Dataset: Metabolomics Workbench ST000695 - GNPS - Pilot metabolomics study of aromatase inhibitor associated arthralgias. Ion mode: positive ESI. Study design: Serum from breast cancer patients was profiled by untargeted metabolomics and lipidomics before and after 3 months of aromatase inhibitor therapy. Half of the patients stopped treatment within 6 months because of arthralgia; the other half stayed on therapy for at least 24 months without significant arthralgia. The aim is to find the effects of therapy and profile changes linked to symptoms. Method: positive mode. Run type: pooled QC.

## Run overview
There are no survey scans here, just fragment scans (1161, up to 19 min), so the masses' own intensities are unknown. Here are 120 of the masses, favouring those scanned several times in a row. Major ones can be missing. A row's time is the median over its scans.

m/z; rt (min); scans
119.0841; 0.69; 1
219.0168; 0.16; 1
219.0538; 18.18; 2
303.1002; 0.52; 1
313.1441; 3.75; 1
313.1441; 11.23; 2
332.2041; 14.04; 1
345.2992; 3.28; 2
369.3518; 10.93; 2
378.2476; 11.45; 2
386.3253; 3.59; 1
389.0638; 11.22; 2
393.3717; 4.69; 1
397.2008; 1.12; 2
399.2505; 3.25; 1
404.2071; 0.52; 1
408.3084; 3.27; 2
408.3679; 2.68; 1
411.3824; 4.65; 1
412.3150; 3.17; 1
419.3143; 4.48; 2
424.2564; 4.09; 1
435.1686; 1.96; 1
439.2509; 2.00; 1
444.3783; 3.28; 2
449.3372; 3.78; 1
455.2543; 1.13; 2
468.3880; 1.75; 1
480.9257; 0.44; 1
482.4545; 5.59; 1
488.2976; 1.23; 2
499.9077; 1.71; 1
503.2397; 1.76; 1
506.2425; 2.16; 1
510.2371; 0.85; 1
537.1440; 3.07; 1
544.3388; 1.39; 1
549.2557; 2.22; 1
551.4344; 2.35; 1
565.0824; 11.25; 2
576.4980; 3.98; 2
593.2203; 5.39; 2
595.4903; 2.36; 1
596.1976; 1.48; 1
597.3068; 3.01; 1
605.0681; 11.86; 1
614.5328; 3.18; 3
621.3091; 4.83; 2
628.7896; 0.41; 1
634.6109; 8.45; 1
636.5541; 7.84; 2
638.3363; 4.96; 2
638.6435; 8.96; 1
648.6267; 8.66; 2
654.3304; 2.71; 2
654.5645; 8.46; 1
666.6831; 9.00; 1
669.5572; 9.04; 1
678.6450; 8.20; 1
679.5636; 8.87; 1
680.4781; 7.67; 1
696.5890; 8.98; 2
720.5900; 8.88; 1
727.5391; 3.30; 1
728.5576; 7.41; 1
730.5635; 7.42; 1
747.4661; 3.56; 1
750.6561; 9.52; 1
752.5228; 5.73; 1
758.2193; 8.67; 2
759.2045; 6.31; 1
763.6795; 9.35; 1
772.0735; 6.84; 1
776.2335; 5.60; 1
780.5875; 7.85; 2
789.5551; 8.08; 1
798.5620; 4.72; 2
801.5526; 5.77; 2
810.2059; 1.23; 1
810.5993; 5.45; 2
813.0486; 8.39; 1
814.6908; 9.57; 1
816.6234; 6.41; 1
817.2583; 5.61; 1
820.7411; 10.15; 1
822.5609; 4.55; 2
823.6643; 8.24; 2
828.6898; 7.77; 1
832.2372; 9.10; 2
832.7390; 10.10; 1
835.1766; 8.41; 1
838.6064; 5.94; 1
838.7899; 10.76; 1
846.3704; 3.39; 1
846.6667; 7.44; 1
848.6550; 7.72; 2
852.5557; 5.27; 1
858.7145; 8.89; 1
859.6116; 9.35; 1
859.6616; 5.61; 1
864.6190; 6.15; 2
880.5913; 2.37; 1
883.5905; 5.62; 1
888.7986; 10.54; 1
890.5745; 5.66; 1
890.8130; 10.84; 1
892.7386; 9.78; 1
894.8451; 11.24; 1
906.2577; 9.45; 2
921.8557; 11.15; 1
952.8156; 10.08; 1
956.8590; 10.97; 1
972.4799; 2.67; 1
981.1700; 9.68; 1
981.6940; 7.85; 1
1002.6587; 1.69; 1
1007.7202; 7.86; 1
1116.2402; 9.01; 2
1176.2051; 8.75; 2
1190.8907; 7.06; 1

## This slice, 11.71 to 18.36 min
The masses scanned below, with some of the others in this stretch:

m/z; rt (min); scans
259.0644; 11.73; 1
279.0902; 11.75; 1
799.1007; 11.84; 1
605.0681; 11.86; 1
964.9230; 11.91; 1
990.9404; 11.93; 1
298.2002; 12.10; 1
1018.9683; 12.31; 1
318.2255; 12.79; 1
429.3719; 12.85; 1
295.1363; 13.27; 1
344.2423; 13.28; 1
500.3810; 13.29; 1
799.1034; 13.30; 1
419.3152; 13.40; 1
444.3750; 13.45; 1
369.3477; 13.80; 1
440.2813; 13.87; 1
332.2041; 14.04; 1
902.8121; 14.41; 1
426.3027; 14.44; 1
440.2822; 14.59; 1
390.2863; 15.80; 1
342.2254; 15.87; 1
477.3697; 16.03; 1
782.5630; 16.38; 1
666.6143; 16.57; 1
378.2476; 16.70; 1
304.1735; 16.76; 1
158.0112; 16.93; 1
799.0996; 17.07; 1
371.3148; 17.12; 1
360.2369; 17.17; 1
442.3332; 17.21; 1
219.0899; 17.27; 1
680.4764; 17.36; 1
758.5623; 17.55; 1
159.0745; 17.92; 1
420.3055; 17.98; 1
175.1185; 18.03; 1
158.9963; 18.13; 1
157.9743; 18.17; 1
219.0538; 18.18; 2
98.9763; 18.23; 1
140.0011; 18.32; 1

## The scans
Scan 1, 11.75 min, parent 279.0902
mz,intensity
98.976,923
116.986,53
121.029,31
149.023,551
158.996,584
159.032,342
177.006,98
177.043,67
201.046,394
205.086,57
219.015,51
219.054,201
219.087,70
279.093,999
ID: Likely metal adduct ion.

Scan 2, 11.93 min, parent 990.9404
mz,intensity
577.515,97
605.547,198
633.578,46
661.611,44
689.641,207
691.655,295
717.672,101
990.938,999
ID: triacylglycerol; TG 60:1; C63H120O6; [M+NH4]+.

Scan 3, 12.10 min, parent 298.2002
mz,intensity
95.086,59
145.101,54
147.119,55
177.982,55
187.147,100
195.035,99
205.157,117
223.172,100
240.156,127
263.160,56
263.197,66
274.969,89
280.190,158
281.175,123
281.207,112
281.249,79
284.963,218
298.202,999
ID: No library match. No formula scored well. Losses from the precursor: NH3 to 281.175, H2O to 280.190. Fragments with one fitting formula: 95.086 C7H11+.

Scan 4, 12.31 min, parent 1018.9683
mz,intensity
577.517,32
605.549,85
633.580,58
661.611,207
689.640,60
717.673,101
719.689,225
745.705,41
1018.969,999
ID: Lipid: TG 62:1 (C65H124O6, [M+NH4]+).

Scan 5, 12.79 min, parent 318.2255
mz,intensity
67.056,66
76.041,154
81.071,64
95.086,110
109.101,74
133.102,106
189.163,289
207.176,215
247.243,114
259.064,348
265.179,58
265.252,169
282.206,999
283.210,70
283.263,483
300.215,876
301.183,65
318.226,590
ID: Tentative composition C16H32NO5+.

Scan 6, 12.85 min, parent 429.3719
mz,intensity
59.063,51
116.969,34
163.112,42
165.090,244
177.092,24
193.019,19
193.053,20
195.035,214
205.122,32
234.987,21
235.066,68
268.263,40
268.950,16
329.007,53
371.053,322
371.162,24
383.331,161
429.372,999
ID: Tentative composition C29H49O2+. This spectrum alone may not be enough to confirm it.

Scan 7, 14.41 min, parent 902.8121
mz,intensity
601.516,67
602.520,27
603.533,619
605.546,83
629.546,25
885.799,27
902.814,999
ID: triacylglycerol; TG 54:3; C57H104O6; [M+NH4]+.

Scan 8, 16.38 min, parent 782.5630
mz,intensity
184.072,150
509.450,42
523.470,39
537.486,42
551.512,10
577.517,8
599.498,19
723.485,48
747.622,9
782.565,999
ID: Ion formula C42H82NNaO8P+; adduct and structure open. Class: Glycerophospholipids.

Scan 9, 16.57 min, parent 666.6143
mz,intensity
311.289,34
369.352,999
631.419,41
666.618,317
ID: cholesteryl ester; CE 18:2; C45H76O2; [M+NH4]+. Double-bond position and branching are not determined.

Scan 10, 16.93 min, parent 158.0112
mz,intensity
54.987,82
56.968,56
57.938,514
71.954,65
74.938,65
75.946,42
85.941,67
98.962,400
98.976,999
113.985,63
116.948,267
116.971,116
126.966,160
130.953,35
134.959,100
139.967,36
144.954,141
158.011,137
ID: Likely inorganic or metal-containing ion.

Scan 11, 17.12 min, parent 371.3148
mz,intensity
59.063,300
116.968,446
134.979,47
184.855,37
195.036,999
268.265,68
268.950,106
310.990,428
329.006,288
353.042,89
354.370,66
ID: Tentative composition C22H43O4+. This spectrum alone may not be enough to confirm it. Much of the strong signal is not assigned to this ion.

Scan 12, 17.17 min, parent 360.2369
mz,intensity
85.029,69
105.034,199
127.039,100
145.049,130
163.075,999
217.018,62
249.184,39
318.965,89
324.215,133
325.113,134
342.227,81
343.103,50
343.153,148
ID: Formula C18H33NO6 ([M+H]+), rings plus double bonds: 3. No structure assigned.

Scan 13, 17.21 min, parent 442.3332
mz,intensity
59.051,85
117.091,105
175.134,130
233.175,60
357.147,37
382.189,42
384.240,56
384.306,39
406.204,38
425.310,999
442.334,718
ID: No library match. Tentative formulas, best first: C25H48NO3S+, score 0.28.

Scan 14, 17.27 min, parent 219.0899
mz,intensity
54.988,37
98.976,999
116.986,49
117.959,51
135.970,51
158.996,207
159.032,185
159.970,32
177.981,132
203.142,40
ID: Likely metal adduct ion.

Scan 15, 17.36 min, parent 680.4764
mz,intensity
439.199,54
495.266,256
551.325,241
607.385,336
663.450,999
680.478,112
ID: [M+NH4]+ of C42H63O4P; probably Tris(2,4-di-tert-butylphenyl)phosphate, CC(C)(C)c1ccc(OP(=O)(Oc2ccc(C(C)(C)C)cc2C(C)(C)C)Oc2ccc(C(C)(C)C)cc2C(C)(C)C)c(C(C)(C)C)c1 or a near isomer. Class: Organic phosphoric acids and derivatives.
Candidates for C42H63O4P [M+NH4]+, with the chance of each:
  Tris(2,4-di-tert-butylphenyl)phosphate, CC(C)(C)c1ccc(OP(=O)(Oc2ccc(C(C)(C)C)cc2C(C)(C)C)Oc2ccc(C(C)(C)C)cc2C(C)(C)C)c(C(C)(C)C)c1: 0.36
  tris(3,5-ditert-butylphenyl) phosphate, CC(C)(C)c1cc(OP(=O)(Oc2cc(C(C)(C)C)cc(C(C)(C)C)c2)Oc2cc(C(C)(C)C)cc(C(C)(C)C)c2)cc(C(C)(C)C)c1: 0.04
  something else: 0.60

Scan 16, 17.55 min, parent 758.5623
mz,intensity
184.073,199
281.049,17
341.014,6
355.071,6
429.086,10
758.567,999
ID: A weak lead: PC 34:2, C42H80NO8P, [M+H]+.

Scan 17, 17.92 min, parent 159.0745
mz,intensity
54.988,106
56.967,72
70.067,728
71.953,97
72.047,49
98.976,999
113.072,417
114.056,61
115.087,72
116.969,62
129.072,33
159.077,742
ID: Likely formula C6H10N2O3 ([M+H]+, ion C6H11N2O3+). Much of the strong signal is not assigned to this ion.

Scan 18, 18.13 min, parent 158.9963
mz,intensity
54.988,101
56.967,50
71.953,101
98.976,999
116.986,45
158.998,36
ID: Likely inorganic or metal-containing ion.

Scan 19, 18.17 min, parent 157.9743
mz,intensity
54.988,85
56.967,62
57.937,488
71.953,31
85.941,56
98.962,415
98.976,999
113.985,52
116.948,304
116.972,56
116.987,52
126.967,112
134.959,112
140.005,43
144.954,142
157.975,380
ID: Likely inorganic or metal-containing ion.

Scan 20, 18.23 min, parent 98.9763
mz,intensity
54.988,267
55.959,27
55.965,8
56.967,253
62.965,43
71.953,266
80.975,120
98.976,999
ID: Likely inorganic or metal-containing ion.

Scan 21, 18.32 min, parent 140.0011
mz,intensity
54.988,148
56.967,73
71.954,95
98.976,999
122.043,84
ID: Likely inorganic or metal-containing ion.

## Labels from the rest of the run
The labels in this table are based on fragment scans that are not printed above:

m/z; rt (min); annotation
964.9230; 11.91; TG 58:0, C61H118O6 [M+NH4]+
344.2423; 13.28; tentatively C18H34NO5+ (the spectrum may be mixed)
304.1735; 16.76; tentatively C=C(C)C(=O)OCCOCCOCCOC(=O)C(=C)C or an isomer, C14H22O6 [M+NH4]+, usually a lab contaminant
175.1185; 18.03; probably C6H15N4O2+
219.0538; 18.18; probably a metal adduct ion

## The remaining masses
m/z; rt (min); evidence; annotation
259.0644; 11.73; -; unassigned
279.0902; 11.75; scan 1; probably a metal adduct ion
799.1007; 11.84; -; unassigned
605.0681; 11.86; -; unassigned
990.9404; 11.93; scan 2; TG 60:1, C63H120O6 [M+NH4]+
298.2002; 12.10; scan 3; unassigned
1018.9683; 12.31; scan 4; TG 62:1, C65H124O6 [M+NH4]+
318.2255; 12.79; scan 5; tentatively C16H32NO5+
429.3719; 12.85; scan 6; tentatively C29H49O2+
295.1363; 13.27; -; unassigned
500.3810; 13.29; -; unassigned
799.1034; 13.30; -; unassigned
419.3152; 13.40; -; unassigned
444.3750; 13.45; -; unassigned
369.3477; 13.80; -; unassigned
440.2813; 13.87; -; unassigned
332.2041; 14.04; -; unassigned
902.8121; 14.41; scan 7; TG 54:3, C57H104O6 [M+NH4]+
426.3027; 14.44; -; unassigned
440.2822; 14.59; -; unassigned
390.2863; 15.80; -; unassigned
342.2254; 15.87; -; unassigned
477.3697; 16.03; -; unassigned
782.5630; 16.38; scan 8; C42H82NNaO8P+
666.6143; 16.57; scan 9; CE 18:2, C45H76O2 [M+NH4]+
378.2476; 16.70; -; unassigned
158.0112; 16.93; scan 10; probably an inorganic or metal-containing ion
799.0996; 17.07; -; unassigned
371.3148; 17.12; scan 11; tentatively C22H43O4+ (the spectrum may be mixed)
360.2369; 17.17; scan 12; probably C18H33NO6 [M+H]+
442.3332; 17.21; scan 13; unassigned
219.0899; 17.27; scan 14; probably a metal adduct ion
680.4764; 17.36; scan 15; likely Tris(2,4-di-tert-butylphenyl)phosphate or an isomer, C42H63O4P [M+NH4]+, usually a lab contaminant
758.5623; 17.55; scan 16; tentatively PC 34:2, C42H80NO8P [M+H]+
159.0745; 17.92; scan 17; probably C6H10N2O3 [M+H]+ (the spectrum may be mixed)
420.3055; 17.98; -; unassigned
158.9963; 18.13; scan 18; probably an inorganic or metal-containing ion
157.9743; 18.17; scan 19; probably an inorganic or metal-containing ion
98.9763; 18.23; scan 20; probably an inorganic or metal-containing ion
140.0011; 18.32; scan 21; probably an inorganic or metal-containing ion